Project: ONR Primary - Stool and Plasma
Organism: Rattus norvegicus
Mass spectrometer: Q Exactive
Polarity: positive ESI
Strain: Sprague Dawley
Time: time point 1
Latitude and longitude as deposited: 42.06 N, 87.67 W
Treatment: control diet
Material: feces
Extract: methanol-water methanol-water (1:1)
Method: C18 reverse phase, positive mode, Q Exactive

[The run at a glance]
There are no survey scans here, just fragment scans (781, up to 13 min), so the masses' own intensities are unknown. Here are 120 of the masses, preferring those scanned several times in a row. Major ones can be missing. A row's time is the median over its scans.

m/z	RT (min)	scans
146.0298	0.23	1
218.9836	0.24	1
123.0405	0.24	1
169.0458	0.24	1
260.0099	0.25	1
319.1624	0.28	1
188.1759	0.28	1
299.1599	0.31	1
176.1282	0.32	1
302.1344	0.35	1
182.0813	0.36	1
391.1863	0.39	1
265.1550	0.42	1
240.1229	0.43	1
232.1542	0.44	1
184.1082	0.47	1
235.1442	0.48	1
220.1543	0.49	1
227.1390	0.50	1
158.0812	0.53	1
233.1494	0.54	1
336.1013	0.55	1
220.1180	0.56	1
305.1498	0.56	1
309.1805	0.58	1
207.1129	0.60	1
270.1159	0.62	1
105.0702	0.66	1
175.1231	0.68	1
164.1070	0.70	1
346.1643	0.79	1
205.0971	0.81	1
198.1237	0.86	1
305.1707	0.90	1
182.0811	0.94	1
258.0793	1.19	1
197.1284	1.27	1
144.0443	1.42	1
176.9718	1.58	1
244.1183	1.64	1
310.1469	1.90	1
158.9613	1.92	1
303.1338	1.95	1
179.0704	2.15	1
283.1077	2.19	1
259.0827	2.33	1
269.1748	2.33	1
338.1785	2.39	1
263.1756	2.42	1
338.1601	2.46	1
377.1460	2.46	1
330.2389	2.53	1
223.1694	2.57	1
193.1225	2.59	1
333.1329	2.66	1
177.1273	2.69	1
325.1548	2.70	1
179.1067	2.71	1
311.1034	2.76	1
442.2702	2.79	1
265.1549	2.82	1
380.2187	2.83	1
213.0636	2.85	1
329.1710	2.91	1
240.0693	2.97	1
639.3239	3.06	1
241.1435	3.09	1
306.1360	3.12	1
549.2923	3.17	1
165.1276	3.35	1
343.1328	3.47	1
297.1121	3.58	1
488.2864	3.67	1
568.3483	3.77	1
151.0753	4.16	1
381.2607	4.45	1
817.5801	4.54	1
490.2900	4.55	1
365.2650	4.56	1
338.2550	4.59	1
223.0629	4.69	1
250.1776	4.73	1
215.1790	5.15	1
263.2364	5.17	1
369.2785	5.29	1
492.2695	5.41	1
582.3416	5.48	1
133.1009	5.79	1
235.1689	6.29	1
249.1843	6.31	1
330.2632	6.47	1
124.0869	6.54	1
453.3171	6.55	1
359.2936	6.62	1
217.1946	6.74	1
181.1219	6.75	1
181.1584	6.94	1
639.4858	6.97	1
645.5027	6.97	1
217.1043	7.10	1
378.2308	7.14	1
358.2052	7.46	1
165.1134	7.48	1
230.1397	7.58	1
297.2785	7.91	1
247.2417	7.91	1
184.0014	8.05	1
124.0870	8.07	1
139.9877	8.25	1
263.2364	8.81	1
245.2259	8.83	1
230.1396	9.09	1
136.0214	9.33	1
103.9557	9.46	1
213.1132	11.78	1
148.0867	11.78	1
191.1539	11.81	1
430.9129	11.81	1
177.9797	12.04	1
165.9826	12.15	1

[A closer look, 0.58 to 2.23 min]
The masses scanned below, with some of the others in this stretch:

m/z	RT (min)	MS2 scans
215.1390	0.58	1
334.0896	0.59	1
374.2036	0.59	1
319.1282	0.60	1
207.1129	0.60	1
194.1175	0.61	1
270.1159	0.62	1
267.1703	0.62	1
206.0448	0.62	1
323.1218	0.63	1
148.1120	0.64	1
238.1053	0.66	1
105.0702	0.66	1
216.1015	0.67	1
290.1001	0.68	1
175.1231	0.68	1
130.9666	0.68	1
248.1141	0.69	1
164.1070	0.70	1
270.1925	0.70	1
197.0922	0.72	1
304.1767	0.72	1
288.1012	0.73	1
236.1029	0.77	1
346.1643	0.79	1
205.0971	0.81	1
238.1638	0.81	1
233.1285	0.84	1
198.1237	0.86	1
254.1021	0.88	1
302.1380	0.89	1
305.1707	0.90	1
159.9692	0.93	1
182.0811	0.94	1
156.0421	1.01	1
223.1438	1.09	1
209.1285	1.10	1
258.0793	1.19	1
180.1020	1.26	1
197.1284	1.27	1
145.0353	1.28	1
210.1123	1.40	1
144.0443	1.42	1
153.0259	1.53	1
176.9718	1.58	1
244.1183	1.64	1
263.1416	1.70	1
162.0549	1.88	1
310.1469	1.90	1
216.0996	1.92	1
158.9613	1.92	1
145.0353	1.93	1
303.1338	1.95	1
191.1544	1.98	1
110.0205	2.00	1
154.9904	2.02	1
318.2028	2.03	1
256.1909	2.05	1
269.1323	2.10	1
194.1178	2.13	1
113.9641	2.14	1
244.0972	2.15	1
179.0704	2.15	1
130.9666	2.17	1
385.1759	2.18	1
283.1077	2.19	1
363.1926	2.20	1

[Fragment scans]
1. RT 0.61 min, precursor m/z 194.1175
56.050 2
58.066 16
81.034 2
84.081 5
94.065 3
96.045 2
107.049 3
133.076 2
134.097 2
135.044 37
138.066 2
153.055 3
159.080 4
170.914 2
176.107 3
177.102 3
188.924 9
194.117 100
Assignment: Tentatively (4-carboxyphenyl)methyl-trimethylazanium, C[N+](C)(C)Cc1ccc(C(=O)O)cc1 or a related isomer (C11H16NO2, [M]+). Estimated probability 0.51.
Peak formulas, by exact mass: 56.050 C3H6N+; 58.066 C3H8N+; 81.034 C5H5O+; 84.081 C5H10N+; 94.065 C6H8N+; 96.045 C5H6NO+; 107.049 C7H7O+; 134.097 C9H12N+; 135.044 C8H7O2+; 159.080 C11H11O+; 176.107 C11H14NO+; 194.117 C11H16NO2+ (precursor)
Structure candidates for C11H16NO2 [M]+, most likely first: (4-carboxyphenyl)methyl-trimethylazanium, C[N+](C)(C)Cc1ccc(C(=O)O)cc1 (0.37); (3-carboxyphenyl)methyl-trimethylazanium, C[N+](C)(C)Cc1cccc(C(=O)O)c1 (0.03); not listed (0.60)

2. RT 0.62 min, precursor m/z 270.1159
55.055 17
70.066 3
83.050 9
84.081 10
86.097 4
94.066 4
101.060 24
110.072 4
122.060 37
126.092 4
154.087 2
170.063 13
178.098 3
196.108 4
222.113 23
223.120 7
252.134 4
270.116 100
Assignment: Losses from the precursor: CH4S to 222.113. Tentative formulas, best first: C13H20NO3S+ 0.72. The first would be C13H19NO3S as [M+H]+. If C13H20NO3S+: assigned ions: 222.113 C12H16NO3+, 170.063 C8H12NOS+, 126.092 C7H12NO+, 122.060 C7H8NO+, 101.060 C5H9O2+, 94.066 C6H8N+, 86.097 C5H12N+, 84.081 C5H10N+, 83.050 C5H7O+, 70.066 C4H8N+, 55.055 C4H7+.

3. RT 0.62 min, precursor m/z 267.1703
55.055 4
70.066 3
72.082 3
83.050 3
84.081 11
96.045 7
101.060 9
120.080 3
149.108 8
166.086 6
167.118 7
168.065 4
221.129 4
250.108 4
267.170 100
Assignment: [M+H]+ of C14H22N2O3; best candidate, uncertain: COc1cc(CCC(=O)NCCCCN)ccc1O. A better scan would help confirm this. Estimated probability 0.60.
Peak formulas, by exact mass: 55.055 C4H7+; 70.066 C4H8N+; 72.082 C4H10N+; 83.050 C5H7O+; 84.081 C5H10N+; 96.045 C5H6NO+; 101.060 C5H9O2+; 120.080 C8H10N+; 149.108 C9H13N2+; 166.086 C9H12NO2+; 167.118 C9H15N2O+; 168.065 C8H10NO3+; 221.129 C12H17N2O2+; 267.170 C14H23N2O3+ (precursor)
Structure candidates for C14H22N2O3 [M+H]+, most likely first: COc1cc(CCC(=O)NCCCCN)ccc1O (0.60); not listed (0.40)

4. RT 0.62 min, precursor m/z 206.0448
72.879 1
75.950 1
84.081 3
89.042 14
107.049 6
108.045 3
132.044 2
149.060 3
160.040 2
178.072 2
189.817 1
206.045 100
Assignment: Ion C10H8NO4+, likely [M+H]+ of C10H7NO4; structure open.

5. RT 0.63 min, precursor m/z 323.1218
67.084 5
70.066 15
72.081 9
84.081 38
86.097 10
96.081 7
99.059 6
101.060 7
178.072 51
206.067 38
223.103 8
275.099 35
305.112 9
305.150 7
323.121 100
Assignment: Losses from the precursor: H2O to 305.112. By mass alone: 101.060 C5H9O2+, 96.081 C6H10N+, 86.097 C5H12N+, 84.081 C5H10N+, 72.081 C4H10N+, 70.066 C4H8N+. Possible markers: 86.097 (leucine or isoleucine immonium), 84.081 (lysine or pipecolate immonium), 70.066 (proline immonium).

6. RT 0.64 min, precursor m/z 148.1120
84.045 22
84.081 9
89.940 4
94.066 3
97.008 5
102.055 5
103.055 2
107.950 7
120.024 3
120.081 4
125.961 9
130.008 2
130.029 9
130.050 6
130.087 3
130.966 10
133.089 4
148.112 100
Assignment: The ion is C10H14N+. Possibly formed in the source.

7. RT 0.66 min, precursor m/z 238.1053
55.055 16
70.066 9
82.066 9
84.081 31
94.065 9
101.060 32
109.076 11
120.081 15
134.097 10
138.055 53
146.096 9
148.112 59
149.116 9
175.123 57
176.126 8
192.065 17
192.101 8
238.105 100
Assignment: Tentative composition C10H17NNaO4+. This ion alone may not settle the call. Estimated probability 0.57.
Peak formulas, by exact mass: 55.055 C4H7+; 70.066 C4H8N+; 82.066 C5H8N+; 84.081 C5H10N+; 94.065 C6H8N+; 101.060 C5H9O2+; 120.081 C8H10N+; 134.097 C9H12N+; 138.055 C7H8NO2+; 146.096 C10H12N+; 238.105 C10H17NNaO4+ (precursor)

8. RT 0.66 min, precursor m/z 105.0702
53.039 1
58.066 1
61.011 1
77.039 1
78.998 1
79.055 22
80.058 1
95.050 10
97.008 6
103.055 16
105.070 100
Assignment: The ion is C8H9+.

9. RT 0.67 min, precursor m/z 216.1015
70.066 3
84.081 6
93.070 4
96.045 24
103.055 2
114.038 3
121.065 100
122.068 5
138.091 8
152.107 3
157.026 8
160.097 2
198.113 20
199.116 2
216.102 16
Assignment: Tentative composition C13H14NO2+. Estimated probability 0.88.
Peak formulas, by exact mass: 84.081 C5H10N+; 93.070 C7H9+; 96.045 C5H6NO+; 121.065 C8H9O+; 216.102 C13H14NO2+ (precursor)

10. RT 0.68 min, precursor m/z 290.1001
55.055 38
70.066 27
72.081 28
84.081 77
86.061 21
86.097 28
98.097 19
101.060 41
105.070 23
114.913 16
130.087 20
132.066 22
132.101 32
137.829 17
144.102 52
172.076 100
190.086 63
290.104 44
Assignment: By mass alone: 144.102 C7H14NO2+, 132.066 C5H10NO3+, 130.087 C6H12NO2+, 105.070 C8H9+, 101.060 C5H9O2+, 98.097 C6H12N+, 86.097 C5H12N+, 86.061 C4H8NO+, 84.081 C5H10N+, 72.081 C4H10N+, 70.066 C4H8N+. Possible markers: 86.097 (leucine or isoleucine immonium), 84.081 (lysine or pipecolate immonium), 70.066 (proline immonium).

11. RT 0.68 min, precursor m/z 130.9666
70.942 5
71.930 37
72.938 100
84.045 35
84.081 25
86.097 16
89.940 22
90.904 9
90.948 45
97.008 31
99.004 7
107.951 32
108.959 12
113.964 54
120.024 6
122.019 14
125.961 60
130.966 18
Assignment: Likely inorganic or metal-containing ion. Estimated probability 0.80.

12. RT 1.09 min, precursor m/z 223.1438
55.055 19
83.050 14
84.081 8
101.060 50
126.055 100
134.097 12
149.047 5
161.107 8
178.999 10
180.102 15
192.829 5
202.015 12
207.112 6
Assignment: The ion is C12H19N2O2+. Estimated probability 0.97.
Peak formulas, by exact mass: 55.055 C4H7+; 83.050 C5H7O+; 84.081 C5H10N+; 101.060 C5H9O2+; 126.055 C6H8NO2+; 134.097 C9H12N+; 161.107 C10H13N2+; 180.102 C10H14NO2+

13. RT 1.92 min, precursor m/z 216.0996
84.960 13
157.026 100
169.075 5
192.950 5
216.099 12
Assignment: Tentative composition C11H15NNaO2+. A better scan would help confirm this. Estimated probability 0.86.
Peak formulas, by exact mass: 157.026 C8H6NaO2+; 216.099 C11H15NNaO2+ (precursor)

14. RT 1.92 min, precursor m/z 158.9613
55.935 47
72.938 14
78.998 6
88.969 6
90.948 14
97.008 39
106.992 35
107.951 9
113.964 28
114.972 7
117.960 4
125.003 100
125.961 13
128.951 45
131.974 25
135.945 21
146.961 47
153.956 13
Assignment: Likely salt cluster ion. Estimated probability 0.80.

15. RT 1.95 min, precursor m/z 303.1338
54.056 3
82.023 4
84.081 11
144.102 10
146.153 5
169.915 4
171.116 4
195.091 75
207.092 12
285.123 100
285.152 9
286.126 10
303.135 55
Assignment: [M+H]+ of C16H18N2O4; best candidate, uncertain: Aspergillspin B, OCC(O)C(O)CC(O)c1nccc2c1[nH]c1ccccc12. Estimated probability 0.52.
Peak formulas, by exact mass: 84.081 C5H10N+; 144.102 C7H14NO2+; 171.116 C13H15+; 195.091 C13H11N2+; 207.092 C14H11N2+; 285.123 C16H17N2O3+; 303.135 C16H19N2O4+ (precursor)
Structure candidates for C16H18N2O4 [M+H]+, most likely first: Aspergillspin B, OCC(O)C(O)CC(O)c1nccc2c1[nH]c1ccccc12 (0.52); not listed (0.48)

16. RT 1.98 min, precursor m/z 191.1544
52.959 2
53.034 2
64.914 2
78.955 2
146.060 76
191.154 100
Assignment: Tentative composition C12H19N2+.

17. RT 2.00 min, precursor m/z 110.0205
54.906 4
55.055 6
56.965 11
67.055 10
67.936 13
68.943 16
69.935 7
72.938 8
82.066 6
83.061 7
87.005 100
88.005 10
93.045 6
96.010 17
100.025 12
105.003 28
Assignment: Likely inorganic or metal-containing ion. A better scan would help confirm this. Estimated probability 0.90.

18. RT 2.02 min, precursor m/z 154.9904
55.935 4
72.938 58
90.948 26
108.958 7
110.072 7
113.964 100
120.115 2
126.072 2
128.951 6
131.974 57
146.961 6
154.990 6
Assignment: Likely inorganic or metal-containing ion. Estimated probability 0.80.

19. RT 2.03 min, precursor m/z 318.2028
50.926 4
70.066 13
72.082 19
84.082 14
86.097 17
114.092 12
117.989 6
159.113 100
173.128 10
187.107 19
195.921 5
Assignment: Ion C14H28N3O5+, likely [M+H]+ of C14H27N3O5; structure open. Estimated probability 0.96. Class: Carboxylic acids and derivatives.
Peak formulas, by exact mass: 70.066 C4H8N+; 72.082 C4H10N+; 84.082 C5H10N+; 86.097 C5H12N+; 114.092 C6H12NO+; 159.113 C7H15N2O2+; 173.128 C8H17N2O2+; 187.107 C8H15N2O3+
Structure candidates for C14H27N3O5 [M+H]+, most likely first: Ser-Val-Ile, CCC(C)C(NC(=O)C(NC(=O)C(N)CO)C(C)C)C(=O)O (0.20); Ser-Val-Leu, CC(C)CC(NC(=O)C(NC(=O)C(N)CO)C(C)C)C(=O)O (0.15); Ser-Leu-Val, CC(C)CC(NC(=O)C(N)CO)C(=O)NC(C(=O)O)C(C)C (0.07); not listed (0.58)

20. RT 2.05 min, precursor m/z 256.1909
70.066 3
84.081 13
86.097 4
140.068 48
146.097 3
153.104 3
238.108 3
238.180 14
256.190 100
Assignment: Tentative composition C14H26NO3+.

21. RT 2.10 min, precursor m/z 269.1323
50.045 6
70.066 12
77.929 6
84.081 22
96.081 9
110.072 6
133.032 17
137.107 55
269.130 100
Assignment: By mass alone: 137.107 C8H13N2+, 96.081 C6H10N+, 84.081 C5H10N+. Possible markers: 84.081 (lysine or pipecolate immonium). Tentative formulas, best first: C13H21N2O2S+ 0.08.

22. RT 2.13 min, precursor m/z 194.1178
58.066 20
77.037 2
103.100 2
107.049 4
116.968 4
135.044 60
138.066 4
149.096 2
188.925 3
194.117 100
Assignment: [M]+ of C11H16NO2; best candidate, uncertain: (4-carboxyphenyl)methyl-trimethylazanium, C[N+](C)(C)Cc1ccc(C(=O)O)cc1. Estimated probability 0.57.
Peak formulas, by exact mass: 58.066 C3H8N+; 107.049 C7H7O+; 135.044 C8H7O2+; 194.117 C11H16NO2+ (precursor)
Structure candidates for C11H16NO2 [M]+, most likely first: (4-carboxyphenyl)methyl-trimethylazanium, C[N+](C)(C)Cc1ccc(C(=O)O)cc1 (0.57); (3-carboxyphenyl)methyl-trimethylazanium, C[N+](C)(C)Cc1cccc(C(=O)O)c1 (0.06); not listed (0.37)

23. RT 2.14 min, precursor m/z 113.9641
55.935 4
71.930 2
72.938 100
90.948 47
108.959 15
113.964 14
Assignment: Probably not a sample metabolite as such: iron adduct ion, FeC2H4NO+. Estimated probability 0.97.

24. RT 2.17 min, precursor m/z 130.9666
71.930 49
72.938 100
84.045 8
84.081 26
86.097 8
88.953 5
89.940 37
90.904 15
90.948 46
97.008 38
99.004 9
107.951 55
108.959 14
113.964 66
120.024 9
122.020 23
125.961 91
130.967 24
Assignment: Probably not a sample metabolite as such: iron adduct ion, FeC2H5NO2+. Estimated probability 0.97.

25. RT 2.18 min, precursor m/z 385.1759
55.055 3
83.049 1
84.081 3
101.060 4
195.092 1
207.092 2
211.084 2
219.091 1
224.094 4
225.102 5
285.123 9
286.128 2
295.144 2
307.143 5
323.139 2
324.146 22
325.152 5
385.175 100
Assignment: By mass alone: 101.060 C5H9O2+, 84.081 C5H10N+. Possible markers: 84.081 (lysine or pipecolate immonium). Tentative formulas, best first: C21H25N2O5+ 0.37.

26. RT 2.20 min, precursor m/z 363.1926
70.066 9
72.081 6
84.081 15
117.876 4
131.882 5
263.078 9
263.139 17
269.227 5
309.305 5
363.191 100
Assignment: By mass alone: 84.081 C5H10N+, 72.081 C4H10N+, 70.066 C4H8N+. Possible markers: 84.081 (lysine or pipecolate immonium), 70.066 (proline immonium).

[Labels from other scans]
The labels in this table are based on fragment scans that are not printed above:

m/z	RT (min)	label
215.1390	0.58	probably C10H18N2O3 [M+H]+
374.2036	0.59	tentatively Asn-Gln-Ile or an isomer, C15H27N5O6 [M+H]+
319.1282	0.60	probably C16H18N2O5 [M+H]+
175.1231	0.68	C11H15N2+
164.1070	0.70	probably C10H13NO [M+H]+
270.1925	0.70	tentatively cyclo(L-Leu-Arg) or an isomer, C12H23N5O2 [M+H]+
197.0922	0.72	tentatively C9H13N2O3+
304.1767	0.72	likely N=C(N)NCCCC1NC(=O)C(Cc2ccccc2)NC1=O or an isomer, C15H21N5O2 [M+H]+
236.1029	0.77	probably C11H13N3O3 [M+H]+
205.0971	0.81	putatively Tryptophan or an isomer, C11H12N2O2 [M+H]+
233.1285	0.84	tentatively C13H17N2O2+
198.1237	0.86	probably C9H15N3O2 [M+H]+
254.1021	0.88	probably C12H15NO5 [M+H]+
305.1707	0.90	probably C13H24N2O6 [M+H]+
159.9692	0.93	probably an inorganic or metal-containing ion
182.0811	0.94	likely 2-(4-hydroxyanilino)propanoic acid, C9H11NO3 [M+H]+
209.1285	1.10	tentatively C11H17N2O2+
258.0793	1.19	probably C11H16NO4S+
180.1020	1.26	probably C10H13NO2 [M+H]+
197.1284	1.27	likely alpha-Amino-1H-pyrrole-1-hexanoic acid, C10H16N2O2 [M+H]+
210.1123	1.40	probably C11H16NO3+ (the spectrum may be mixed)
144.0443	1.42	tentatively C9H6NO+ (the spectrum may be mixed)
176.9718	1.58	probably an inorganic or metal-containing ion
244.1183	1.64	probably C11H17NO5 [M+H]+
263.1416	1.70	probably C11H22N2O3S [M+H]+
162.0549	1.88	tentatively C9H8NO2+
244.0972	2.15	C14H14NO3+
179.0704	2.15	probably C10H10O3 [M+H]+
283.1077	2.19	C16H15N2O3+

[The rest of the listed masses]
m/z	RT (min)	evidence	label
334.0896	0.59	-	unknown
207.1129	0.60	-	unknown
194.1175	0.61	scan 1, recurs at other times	tentatively (4-carboxyphenyl)methyl-trimethylazanium or an isomer, C11H16NO2 [M]+, usually a lab contaminant (perhaps background, or a peak's tail)
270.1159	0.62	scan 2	unknown
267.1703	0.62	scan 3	tentatively COc1cc(CCC(=O)NCCCCN)ccc1O, C14H22N2O3 [M+H]+
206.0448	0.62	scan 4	probably C10H7NO4 [M+H]+
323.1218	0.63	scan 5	unknown
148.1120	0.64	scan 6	probably C10H14N+
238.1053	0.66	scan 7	tentatively C10H17NNaO4+
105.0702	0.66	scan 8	probably C8H9+
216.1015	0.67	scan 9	tentatively C13H14NO2+
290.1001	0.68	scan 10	unknown
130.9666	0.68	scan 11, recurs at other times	probably an inorganic or metal-containing ion (perhaps background, or a peak's tail)
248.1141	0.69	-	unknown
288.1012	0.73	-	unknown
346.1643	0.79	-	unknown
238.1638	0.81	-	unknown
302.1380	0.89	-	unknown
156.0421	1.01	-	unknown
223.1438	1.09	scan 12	C12H19N2O2+
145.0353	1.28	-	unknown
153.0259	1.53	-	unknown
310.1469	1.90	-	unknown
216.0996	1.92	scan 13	tentatively C11H15NNaO2+
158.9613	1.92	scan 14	probably a salt cluster ion
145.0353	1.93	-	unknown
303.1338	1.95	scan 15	tentatively Aspergillspin B, C16H18N2O4 [M+H]+
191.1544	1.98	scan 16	tentatively C12H19N2+
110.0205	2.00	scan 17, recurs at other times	probably an inorganic or metal-containing ion (perhaps background, or a peak's tail)
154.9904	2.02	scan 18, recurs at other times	probably an inorganic or metal-containing ion (perhaps background, or a peak's tail)
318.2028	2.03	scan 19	probably C14H27N3O5 [M+H]+
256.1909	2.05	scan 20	tentatively C14H26NO3+
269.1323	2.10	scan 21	unknown
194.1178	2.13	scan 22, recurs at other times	tentatively (4-carboxyphenyl)methyl-trimethylazanium, C11H16NO2 [M]+, usually a lab contaminant (perhaps background, or a peak's tail)
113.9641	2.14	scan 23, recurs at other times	probably an iron adduct ion (perhaps background, or a peak's tail)
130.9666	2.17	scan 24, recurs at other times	probably an iron adduct ion (perhaps background, or a peak's tail)
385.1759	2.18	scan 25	unknown
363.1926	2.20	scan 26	unknown